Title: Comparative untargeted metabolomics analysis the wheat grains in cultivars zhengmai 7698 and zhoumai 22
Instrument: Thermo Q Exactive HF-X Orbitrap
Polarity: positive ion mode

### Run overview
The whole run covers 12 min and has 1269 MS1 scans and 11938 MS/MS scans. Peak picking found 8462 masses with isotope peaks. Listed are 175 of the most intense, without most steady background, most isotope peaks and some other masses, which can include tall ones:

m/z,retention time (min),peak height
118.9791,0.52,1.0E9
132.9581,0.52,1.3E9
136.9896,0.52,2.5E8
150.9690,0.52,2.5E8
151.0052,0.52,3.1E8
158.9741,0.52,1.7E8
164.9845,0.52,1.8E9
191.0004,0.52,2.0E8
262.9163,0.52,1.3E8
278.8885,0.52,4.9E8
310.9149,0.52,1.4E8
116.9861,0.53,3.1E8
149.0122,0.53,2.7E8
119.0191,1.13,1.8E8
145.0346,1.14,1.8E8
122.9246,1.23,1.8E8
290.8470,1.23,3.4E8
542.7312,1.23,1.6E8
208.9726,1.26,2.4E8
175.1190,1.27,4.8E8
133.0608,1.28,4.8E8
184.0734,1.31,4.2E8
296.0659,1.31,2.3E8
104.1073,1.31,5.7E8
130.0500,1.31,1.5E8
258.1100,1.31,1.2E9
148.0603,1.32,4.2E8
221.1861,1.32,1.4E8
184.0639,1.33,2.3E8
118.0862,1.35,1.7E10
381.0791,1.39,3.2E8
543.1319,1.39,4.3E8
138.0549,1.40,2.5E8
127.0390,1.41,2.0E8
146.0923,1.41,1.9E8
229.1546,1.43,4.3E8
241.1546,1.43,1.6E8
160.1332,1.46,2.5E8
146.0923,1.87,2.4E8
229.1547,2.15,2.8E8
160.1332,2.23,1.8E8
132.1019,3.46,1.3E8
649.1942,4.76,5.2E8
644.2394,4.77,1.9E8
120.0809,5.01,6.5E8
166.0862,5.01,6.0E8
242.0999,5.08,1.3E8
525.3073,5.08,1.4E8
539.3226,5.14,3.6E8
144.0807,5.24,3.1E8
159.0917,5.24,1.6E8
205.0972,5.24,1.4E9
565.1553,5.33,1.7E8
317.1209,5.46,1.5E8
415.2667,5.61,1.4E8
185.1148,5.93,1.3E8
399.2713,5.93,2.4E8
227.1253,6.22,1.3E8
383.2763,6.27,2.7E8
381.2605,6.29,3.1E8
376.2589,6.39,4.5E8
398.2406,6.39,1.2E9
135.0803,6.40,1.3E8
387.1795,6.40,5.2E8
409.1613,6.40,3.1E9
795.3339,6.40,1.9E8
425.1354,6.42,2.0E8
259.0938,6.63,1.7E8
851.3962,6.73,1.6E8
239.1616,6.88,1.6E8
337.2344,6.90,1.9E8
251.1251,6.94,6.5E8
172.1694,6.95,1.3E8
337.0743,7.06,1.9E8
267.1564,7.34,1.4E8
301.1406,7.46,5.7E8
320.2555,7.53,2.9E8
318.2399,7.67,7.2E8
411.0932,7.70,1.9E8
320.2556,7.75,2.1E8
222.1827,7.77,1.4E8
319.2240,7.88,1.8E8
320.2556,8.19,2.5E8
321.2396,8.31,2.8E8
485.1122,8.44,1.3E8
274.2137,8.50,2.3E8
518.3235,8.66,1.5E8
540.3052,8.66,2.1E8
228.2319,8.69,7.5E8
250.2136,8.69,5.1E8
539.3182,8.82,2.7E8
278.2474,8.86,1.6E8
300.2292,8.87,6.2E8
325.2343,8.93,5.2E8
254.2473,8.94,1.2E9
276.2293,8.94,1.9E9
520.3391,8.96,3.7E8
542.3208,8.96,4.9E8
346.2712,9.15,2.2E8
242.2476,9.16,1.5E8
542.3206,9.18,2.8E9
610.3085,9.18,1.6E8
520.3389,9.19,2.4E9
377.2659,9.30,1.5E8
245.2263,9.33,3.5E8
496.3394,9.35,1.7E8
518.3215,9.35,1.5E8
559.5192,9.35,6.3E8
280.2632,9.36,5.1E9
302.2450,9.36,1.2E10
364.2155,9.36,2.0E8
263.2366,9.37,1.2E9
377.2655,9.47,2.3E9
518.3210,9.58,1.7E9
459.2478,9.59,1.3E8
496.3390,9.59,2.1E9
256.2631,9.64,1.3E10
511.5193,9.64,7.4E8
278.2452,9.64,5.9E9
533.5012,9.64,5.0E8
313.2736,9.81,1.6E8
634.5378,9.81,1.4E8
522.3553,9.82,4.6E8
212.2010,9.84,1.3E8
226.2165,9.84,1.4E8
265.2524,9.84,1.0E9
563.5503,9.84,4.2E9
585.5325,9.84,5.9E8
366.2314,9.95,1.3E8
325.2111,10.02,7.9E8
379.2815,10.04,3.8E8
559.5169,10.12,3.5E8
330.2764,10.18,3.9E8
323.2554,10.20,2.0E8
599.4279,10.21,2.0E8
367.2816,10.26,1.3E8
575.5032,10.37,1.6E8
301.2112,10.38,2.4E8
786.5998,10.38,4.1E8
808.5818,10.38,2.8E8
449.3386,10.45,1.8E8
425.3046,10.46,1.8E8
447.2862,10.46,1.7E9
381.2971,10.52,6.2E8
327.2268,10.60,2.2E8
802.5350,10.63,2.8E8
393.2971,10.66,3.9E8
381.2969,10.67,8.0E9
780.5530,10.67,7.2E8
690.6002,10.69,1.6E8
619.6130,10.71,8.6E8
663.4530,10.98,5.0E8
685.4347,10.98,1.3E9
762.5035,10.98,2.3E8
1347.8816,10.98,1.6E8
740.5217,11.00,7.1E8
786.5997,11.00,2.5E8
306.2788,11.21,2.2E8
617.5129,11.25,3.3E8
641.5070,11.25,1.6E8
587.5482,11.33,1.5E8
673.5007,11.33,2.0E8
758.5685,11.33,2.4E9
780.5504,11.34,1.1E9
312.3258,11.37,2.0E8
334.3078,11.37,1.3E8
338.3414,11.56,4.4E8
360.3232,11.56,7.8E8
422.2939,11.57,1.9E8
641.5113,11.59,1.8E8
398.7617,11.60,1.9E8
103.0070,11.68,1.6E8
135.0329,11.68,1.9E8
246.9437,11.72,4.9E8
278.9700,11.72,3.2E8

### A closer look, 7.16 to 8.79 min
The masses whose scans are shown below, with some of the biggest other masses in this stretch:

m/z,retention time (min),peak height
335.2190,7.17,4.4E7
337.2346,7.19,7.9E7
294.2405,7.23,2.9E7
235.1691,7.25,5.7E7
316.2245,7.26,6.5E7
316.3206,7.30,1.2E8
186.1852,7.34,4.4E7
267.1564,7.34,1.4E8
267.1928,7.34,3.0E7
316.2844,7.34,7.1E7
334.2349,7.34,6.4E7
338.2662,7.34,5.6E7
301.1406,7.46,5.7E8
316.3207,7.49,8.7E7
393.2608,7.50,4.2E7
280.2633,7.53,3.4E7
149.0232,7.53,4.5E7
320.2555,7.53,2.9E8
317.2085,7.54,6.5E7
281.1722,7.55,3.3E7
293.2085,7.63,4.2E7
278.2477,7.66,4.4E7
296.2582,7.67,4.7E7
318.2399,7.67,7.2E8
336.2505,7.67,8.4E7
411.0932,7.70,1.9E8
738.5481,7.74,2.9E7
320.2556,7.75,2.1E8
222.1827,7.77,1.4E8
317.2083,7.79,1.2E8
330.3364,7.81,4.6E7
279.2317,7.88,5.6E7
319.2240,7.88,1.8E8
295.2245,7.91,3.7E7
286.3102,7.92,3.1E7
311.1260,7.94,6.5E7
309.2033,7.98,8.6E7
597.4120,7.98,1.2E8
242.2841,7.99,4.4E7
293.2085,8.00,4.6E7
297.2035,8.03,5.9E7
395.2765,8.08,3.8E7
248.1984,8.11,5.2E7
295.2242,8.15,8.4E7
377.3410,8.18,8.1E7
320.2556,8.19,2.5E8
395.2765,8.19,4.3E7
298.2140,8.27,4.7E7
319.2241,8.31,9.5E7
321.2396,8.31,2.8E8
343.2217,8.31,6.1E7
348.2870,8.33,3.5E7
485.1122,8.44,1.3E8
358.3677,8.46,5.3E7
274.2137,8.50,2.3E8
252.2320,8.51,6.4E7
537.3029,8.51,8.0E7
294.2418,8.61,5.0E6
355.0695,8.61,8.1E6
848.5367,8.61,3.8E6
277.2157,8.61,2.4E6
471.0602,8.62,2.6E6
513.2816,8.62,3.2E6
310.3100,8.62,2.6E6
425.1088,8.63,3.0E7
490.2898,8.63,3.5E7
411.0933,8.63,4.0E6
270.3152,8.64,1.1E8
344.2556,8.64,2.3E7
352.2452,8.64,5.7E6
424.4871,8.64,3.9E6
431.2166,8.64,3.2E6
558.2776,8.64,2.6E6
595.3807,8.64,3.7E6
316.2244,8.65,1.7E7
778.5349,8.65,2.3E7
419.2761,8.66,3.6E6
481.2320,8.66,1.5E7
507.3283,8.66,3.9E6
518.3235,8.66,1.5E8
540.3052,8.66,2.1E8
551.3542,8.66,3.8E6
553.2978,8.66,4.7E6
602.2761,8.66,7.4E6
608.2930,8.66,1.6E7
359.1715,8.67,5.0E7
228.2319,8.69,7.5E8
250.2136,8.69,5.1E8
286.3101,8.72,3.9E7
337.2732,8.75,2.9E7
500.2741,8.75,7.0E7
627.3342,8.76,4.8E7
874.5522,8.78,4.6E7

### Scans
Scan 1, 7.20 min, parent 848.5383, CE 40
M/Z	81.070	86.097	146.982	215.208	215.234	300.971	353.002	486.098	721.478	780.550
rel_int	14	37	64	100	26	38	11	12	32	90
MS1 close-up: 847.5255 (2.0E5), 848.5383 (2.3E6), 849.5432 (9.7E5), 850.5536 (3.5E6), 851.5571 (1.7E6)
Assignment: Fragments with one fitting formula: 86.097 C5H12N+, 81.070 C6H9+. Often a marker: 86.097 (leucine or isoleucine immonium); isomers are possible.

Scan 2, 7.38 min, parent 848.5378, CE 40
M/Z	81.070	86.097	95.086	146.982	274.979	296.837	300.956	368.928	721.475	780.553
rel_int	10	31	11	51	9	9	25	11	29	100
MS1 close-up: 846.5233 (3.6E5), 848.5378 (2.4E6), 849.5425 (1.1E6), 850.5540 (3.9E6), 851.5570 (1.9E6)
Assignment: Fragments with one fitting formula: 95.086 C7H11+, 86.097 C5H12N+, 81.070 C6H9+. Often a marker: 86.097 (leucine or isoleucine immonium); isomers are possible.

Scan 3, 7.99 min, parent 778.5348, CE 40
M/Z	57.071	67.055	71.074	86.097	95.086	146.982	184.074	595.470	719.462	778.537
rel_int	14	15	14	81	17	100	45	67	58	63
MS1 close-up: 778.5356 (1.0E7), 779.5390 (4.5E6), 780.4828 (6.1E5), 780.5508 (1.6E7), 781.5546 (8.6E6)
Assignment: C42H78NNaO8P+; most likely C42H78NO8P as [M+Na]+. No structure assigned. Confidence 0.94. Class: Glycerophospholipids.
Fragment ions:
  57.071 = C4H9+
  67.055 = C5H7+
  86.097 = C5H12N+
  95.086 = C7H11+
  146.982 = C2H5NaO4P+
  719.462 = C39H69NaO8P+ (C3H9N lost)
  778.537 = precursor

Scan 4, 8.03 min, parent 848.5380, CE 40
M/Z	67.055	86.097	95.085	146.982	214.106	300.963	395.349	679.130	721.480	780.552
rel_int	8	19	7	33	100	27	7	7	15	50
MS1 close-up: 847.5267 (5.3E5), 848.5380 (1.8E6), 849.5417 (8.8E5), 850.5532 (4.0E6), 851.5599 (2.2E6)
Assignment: Fragments with one fitting formula: 95.085 C7H11+, 86.097 C5H12N+, 67.055 C5H7+. Often a marker: 86.097 (leucine or isoleucine immonium); isomers are possible.

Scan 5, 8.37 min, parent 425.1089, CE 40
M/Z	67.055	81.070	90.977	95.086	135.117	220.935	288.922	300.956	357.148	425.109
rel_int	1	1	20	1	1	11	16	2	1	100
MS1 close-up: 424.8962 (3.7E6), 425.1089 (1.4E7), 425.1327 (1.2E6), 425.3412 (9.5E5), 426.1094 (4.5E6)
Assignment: Fragments with one fitting formula: 95.086 C7H11+, 81.070 C6H9+, 67.055 C5H7+.

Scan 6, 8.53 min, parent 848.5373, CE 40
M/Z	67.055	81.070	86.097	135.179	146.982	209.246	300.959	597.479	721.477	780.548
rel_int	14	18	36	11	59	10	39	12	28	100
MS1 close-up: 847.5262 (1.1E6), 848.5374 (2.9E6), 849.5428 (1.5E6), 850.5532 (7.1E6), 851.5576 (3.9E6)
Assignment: Fragments with one fitting formula: 86.097 C5H12N+, 81.070 C6H9+, 67.055 C5H7+.

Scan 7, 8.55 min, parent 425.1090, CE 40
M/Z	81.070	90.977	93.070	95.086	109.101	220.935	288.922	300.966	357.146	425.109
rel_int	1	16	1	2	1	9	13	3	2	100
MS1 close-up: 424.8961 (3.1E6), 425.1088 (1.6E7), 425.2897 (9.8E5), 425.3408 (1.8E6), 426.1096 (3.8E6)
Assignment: Fragments with one fitting formula: 109.101 C8H13+, 95.086 C7H11+, 93.070 C7H9+, 81.070 C6H9+.

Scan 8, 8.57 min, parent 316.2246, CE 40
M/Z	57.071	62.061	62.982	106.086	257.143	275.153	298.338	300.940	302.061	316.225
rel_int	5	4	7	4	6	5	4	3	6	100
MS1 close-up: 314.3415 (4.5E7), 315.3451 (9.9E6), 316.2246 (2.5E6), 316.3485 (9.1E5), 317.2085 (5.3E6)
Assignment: Ion formula C18H31NNaO2+; adduct and structure open. This ion alone may not settle the call.

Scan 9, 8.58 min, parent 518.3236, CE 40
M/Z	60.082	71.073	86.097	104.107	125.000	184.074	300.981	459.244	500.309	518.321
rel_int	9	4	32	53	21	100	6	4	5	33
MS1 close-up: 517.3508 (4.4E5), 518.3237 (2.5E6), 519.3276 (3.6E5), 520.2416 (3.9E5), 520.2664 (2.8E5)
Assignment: C26H49NO7P+; most likely C26H48NO7P as [M+H]+. No structure assigned. Confidence 0.89. Class: Glycerophospholipids.
Fragment ions:
  60.082 = C3H10N+
  86.097 = C5H12N+
  104.107 = C5H14NO+
  125.000 = C2H6O4P+
  184.074 = C5H15NO4P+
  518.321 = precursor

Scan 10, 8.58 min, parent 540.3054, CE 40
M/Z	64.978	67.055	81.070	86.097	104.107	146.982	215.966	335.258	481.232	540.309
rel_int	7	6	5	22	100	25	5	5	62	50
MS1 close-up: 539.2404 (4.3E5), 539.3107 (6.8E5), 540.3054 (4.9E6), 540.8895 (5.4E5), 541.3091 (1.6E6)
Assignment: Comes out with scan 9, and the two masses fit one molecule, C26H48NO7P, as [M+H]+ there and [M+Na]+ here. So this ion is probably C26H48NNaO7P+.
Fragment ions:
  67.055 = C5H7+
  81.070 = C6H9+
  86.097 = C5H12N+
  104.107 = C5H14NO+
  146.982 = C2H5NaO4P+
  481.232 = C23H39NaO7P+ (C3H9N lost)
  540.309 = precursor

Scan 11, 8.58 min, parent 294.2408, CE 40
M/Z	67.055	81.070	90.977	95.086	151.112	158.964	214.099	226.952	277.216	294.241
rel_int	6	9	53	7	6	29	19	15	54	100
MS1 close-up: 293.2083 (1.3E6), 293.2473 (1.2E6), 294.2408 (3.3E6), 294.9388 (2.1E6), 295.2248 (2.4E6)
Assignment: Losses from the precursor: NH3 to 277.216. Fragments with one fitting formula: 81.070 C6H9+, 67.055 C5H7+.

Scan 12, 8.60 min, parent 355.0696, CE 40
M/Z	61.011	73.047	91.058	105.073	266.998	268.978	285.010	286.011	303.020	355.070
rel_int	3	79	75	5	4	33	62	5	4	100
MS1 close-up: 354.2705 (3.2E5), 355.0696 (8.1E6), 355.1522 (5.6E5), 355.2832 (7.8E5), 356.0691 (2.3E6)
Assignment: Likely siloxane background ion. Confidence 0.95.

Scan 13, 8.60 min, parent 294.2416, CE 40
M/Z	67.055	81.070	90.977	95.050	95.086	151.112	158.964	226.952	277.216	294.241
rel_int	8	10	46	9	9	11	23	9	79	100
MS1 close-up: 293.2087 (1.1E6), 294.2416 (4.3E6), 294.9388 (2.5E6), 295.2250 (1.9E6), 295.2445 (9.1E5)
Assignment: Losses from the precursor: NH3 to 277.216. Fragments with one fitting formula: 151.112 C10H15O+, 95.086 C7H11+, 95.050 C6H7O+, 81.070 C6H9+, 67.055 C5H7+.

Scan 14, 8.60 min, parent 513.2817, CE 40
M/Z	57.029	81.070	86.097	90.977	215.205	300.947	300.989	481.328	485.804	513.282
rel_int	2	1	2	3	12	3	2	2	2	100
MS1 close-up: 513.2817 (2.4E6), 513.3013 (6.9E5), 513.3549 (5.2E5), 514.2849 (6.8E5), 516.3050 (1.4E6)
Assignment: Fragments with one fitting formula: 86.097 C5H12N+, 81.070 C6H9+. Often a marker: 86.097 (leucine or isoleucine immonium); isomers are possible.

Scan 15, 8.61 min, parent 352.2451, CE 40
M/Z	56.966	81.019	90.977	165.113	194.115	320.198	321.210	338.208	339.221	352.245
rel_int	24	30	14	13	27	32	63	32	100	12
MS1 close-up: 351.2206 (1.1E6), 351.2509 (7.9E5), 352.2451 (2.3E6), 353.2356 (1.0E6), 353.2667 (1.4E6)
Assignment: Tentative composition C18H35NNaO4+. This ion alone may not settle the call. Much of the strong signal is not assigned to this ion.

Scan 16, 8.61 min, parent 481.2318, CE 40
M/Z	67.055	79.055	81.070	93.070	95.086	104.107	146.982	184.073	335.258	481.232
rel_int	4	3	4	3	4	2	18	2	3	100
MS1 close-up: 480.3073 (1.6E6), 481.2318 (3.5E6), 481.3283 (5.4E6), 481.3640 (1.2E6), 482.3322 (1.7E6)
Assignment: Tentative composition C23H39NaO7P+. Confidence 0.56. The spectrum may be mixed.
Chance of each structure for C23H39O7P [M+Na]+:
  CCC=CCC=CCC=CCCCCCCCC(=O)OCC(O)COP1(=O)OCCO1 (in silico), p=0.10
  something else, p=0.90
Fragment ions:
  67.055 = C5H7+
  79.055 = C6H7+
  81.070 = C6H9+
  93.070 = C7H9+
  95.086 = C7H11+
  146.982 = C2H5NaO4P+
  481.232 = precursor

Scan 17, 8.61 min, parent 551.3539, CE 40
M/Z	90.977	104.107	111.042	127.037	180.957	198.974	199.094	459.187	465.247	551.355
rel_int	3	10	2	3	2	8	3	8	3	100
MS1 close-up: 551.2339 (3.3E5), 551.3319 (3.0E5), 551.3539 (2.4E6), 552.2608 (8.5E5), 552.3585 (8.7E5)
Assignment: Fragments with one fitting formula: 104.107 C5H14NO+. Often a marker: 104.107 (choline); isomers are possible.

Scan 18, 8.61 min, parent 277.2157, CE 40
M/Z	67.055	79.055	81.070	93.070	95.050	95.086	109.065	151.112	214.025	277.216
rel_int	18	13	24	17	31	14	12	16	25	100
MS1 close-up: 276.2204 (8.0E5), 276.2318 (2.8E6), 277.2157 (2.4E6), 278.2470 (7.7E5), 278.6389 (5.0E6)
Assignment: Ion formula C18H29O2+; adduct and structure open. Confidence 0.99.
Fragment ions:
  67.055 = C5H7+
  79.055 = C6H7+ (C12H22O2 lost)
  81.070 = C6H9+ (C12H20O2 lost)
  93.070 = C7H9+ (C11H20O2 lost)
  95.050 = C6H7O+ (C12H22O lost)
  95.086 = C7H11+ (C11H18O2 lost)
  109.065 = C7H9O+ (C11H20O lost)
  151.112 = C10H15O+ (C8H14O lost)
  277.216 = precursor

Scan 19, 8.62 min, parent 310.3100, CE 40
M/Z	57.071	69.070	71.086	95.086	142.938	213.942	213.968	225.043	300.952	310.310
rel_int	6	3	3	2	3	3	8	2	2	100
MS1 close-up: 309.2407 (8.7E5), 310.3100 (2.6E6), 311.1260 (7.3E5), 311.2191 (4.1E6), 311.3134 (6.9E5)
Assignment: Tentative composition C20H40NO+.

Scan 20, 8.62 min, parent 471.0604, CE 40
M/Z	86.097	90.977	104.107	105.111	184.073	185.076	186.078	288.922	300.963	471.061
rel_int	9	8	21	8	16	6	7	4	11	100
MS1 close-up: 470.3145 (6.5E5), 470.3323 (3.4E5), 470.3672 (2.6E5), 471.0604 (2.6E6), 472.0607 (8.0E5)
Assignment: Fragments with one fitting formula: 104.107 C5H14NO+, 86.097 C5H12N+. Often a marker: 104.107 (choline); isomers are possible.

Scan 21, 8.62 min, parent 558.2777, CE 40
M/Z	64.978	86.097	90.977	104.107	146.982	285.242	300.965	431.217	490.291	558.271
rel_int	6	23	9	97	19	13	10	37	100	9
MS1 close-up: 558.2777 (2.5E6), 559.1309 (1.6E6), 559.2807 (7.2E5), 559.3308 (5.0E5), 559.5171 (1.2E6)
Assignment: Fragments with one fitting formula: 104.107 C5H14NO+, 86.097 C5H12N+. Often a marker: 104.107 (choline), 86.097 (leucine or isoleucine immonium); isomers are possible.

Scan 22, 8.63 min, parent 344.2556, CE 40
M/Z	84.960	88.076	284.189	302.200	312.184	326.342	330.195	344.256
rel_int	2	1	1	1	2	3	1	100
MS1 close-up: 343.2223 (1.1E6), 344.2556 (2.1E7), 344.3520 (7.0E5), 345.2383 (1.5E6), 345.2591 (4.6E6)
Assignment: Ion formula C20H35NNaO2+; adduct and structure open. This ion alone may not settle the call.

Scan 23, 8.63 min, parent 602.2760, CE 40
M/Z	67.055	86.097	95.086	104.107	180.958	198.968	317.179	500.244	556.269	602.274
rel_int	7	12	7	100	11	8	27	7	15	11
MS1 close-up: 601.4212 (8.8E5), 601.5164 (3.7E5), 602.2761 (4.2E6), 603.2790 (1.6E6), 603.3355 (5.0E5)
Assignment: Fragments with one fitting formula: 104.107 C5H14NO+, 95.086 C7H11+, 86.097 C5H12N+, 67.055 C5H7+. Often a marker: 104.107 (choline); isomers are possible.

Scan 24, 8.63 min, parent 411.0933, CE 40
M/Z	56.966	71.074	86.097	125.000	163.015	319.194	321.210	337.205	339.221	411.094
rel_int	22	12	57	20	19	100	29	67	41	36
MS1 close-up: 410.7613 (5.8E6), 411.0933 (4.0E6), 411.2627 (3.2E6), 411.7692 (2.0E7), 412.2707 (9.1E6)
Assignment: Fragments with one fitting formula: 86.097 C5H12N+. The spectrum may be mixed.

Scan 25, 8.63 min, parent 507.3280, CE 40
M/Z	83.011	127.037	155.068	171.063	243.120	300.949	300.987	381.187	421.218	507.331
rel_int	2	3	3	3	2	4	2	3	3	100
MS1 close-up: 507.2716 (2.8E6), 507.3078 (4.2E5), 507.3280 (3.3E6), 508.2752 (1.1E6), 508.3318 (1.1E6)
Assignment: Ion formula C27H48NaO7+; adduct and structure open. A better scan would help confirm this. The spectrum may be mixed.

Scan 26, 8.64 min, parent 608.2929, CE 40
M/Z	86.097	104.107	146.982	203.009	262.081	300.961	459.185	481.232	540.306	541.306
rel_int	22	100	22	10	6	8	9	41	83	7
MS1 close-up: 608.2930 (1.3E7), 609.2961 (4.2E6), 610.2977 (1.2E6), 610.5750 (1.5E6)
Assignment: Fragments with one fitting formula: 104.107 C5H14NO+, 86.097 C5H12N+. Often a marker: 104.107 (choline); isomers are possible.

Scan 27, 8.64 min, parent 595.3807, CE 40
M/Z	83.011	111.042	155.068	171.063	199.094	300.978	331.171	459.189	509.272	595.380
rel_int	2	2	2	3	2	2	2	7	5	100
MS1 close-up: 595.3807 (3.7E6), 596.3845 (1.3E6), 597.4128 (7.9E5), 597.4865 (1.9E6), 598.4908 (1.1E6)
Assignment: C31H56NaO9+; most likely C31H56O9 as [M+Na]+. No structure assigned. A better scan would help confirm this. Confidence 0.75.
Chance of each structure for C31H56O9 [M+Na]+:
  CCCCCCC(C)(C)c1ccc(OCCOCCOCCOCCOCCOCCOCCOCCO)cc1, p=0.07
  CCCCCCCCCc1ccc(OCCOCCOCCOCCOCCOCCOCCOCCO)cc1, p=0.05
  something else, p=0.88
Fragment ions:
  83.011 = C2H4NaO2+
  111.042 = C4H8NaO2+
  155.068 = C6H12NaO3+
  171.063 = C6H12NaO4+
  199.094 = C8H16NaO4+
  509.272 = C25H42NaO9+ (C6H14 lost)
  595.380 = precursor

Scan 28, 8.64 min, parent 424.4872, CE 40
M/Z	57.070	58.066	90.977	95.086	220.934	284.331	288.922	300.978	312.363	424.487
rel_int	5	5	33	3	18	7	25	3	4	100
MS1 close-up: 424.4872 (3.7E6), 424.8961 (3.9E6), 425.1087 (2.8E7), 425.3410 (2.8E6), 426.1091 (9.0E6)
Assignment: C29H62N+; most likely C29H62N as [M]+. No structure assigned. The spectrum may be mixed.

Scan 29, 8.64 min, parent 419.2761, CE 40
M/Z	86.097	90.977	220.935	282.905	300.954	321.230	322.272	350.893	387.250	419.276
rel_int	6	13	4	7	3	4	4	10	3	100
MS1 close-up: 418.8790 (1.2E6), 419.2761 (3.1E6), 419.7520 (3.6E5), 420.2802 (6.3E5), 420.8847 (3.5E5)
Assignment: Losses from the precursor: CH4O to 387.250. Fragments with one fitting formula: 86.097 C5H12N+.

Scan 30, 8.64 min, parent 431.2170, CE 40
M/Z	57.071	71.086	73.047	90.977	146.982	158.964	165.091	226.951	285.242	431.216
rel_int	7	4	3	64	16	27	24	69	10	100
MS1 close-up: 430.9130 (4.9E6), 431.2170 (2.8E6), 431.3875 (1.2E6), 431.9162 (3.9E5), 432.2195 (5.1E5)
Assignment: Tentative composition C23H31N2O6+. The call may need more than this one scan. Much of the strong signal is not assigned to this ion. The spectrum may be mixed.

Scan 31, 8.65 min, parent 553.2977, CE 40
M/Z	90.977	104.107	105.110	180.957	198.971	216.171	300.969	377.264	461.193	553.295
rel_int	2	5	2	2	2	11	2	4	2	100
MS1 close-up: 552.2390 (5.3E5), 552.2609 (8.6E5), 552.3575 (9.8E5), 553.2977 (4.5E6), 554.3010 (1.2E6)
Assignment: Fragments with one fitting formula: 104.107 C5H14NO+. Often a marker: 104.107 (choline); isomers are possible.

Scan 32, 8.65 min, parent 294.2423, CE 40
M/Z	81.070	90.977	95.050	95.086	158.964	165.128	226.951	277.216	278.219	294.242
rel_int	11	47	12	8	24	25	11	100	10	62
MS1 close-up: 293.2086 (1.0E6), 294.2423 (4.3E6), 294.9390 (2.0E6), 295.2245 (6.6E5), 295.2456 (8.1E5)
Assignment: Ion formula C18H32NO2+; adduct and structure open. Confidence 0.97.
Fragment ions:
  81.070 = C6H9+
  95.050 = C6H7O+ (C12H25NO lost)
  95.086 = C7H11+ (C11H21NO2 lost)
  165.128 = C11H17O+ (C7H15NO lost)
  277.216 = C18H29O2+ (NH3 lost)
  294.242 = precursor

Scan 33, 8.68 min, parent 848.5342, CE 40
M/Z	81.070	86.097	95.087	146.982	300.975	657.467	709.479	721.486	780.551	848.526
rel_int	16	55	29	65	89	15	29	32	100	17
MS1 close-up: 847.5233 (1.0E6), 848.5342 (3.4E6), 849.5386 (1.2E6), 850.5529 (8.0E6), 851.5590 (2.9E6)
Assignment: Fragments with one fitting formula: 95.087 C7H11+, 86.097 C5H12N+, 81.070 C6H9+. Often a marker: 86.097 (leucine or isoleucine immonium); isomers are possible.

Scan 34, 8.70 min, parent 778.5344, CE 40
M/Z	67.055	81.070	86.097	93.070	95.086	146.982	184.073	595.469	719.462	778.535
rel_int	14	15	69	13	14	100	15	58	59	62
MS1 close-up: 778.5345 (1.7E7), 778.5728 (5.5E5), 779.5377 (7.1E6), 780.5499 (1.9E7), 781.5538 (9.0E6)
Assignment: C42H78NNaO8P+; most likely C42H78NO8P as [M+Na]+. No structure assigned. Confidence 0.93.
Fragment ions:
  67.055 = C5H7+
  81.070 = C6H9+
  86.097 = C5H12N+
  93.070 = C7H9+
  95.086 = C7H11+
  146.982 = C2H5NaO4P+
  719.462 = C39H69NaO8P+ (C3H9N lost)
  778.535 = precursor

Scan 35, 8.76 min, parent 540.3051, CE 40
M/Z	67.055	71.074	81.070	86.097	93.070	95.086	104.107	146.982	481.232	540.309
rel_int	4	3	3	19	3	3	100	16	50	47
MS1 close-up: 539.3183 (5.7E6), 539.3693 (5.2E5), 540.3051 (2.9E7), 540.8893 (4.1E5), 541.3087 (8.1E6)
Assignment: Elutes with scan 9, and the two masses fit one molecule, C26H48NO7P, as [M+H]+ there and [M+Na]+ here. That would make the ion C26H48NNaO7P+.
Fragment ions:
  86.097 = C5H12N+
  104.107 = C5H14NO+
  146.982 = C2H5NaO4P+
  481.232 = C23H39NaO7P+ (C3H9N lost)
  540.309 = precursor

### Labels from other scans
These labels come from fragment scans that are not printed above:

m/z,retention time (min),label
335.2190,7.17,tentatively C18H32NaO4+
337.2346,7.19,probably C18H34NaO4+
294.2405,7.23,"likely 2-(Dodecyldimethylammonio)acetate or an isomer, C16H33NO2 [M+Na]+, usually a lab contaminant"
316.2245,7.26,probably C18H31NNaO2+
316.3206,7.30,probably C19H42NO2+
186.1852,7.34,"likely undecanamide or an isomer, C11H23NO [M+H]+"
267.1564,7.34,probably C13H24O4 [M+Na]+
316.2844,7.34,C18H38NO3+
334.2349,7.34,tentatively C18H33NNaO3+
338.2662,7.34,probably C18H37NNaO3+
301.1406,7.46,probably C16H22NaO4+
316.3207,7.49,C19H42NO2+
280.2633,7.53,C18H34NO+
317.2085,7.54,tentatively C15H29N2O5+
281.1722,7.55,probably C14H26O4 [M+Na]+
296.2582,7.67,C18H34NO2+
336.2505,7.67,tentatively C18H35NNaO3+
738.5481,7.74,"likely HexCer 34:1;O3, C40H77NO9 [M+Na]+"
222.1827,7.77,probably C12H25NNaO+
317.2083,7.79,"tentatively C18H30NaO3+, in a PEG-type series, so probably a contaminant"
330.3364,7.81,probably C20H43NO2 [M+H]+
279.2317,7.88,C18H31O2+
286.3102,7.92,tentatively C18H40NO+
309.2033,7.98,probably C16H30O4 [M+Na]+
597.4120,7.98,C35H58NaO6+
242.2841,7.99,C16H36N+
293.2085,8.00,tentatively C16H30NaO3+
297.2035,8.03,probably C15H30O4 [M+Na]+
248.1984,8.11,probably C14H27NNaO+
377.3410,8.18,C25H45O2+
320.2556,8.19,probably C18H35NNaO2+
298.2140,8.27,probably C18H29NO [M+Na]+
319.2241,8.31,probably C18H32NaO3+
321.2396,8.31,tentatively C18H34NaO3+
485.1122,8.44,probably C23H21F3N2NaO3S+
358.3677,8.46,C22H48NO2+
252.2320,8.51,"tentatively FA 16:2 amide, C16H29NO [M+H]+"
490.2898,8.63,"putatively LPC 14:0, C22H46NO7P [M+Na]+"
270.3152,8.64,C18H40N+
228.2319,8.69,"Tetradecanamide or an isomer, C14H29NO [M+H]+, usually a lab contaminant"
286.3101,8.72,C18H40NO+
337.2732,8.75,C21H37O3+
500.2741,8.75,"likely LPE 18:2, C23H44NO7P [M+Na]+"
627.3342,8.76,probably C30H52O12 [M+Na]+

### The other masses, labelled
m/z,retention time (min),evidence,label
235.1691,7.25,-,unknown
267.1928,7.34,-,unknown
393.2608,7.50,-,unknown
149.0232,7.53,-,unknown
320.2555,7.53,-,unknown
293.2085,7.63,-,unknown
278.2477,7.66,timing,probably [M+H-H2O]+ of the molecule that gives 296.2582 (C18H33NO2)
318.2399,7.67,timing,probably [M+Na]+ of the molecule that gives 296.2582 (C18H33NO2)
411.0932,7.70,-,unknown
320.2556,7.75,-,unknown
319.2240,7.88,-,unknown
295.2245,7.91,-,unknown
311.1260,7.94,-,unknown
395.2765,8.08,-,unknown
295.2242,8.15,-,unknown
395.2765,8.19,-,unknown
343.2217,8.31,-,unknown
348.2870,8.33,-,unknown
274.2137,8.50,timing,probably [M+Na]+ of the molecule that gives 252.2320 (tentatively FA 16:2 amide)
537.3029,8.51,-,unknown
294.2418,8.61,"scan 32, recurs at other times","C18H32NO2+ (perhaps background, or a peak's tail)"
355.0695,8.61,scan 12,probably a siloxane background ion
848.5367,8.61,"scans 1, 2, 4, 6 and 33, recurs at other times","unknown (perhaps background, or a peak's tail)"
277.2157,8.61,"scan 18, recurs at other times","C18H29O2+ (perhaps background, or a peak's tail)"
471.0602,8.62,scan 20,unknown
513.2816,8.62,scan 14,unknown
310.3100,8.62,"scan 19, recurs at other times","tentatively C20H40NO+ (perhaps background, or a peak's tail)"
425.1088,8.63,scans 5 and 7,unknown
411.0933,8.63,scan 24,unknown
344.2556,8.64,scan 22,probably C20H35NNaO2+
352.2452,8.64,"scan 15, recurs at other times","tentatively C18H35NNaO4+ (the spectrum may be mixed) (perhaps background, or a peak's tail)"
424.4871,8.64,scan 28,probably C29H62N [M]+ (the spectrum may be mixed)
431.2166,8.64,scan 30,tentatively C23H31N2O6+ (the spectrum may be mixed)
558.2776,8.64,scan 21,unknown
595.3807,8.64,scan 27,probably C31H56O9 [M+Na]+
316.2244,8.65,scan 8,probably C18H31NNaO2+
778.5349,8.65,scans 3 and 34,probably C42H78NO8P [M+Na]+
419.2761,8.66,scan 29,unknown
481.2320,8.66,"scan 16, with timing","C23H39NaO7P+, probably an in-source fragment of the molecule that gives 540.3052 (C26H48NO7P)"
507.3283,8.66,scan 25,probably C27H48NaO7+ (the spectrum may be mixed)
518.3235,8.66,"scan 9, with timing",probably [M+H]+ of the molecule that gives 540.3052 (C26H48NO7P)
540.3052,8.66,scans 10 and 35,probably C26H48NO7P [M+Na]+
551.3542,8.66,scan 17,unknown
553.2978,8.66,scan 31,unknown
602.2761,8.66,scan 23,unknown
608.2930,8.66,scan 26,unknown
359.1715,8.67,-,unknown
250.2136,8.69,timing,"probably [M+Na]+ of the molecule that gives 228.2319 (Tetradecanamide or an isomer), usually a lab contaminant"
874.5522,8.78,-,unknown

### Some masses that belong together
- At 7.67 min, 3 masses probably come from one molecule, C18H33NO2: 296.2582 [M+H]+, 318.2399 [M+Na]+ and 278.2477 [M+H-H2O]+.
- At 8.51 min, 2 masses probably come from one molecule, tentatively FA 16:2 amide (C16H29NO): 252.2320 [M+H]+ and 274.2137 [M+Na]+.
- At 8.66 min, 3 masses probably come from one molecule, C26H48NO7P: 540.3052 [M+Na]+, 518.3235 [M+H]+ and 481.2320 fragment.
- At 8.69 min, 2 masses probably come from one molecule, Tetradecanamide or an isomer (C14H29NO), usually a lab contaminant: 228.2319 [M+H]+ and 250.2136 [M+Na]+.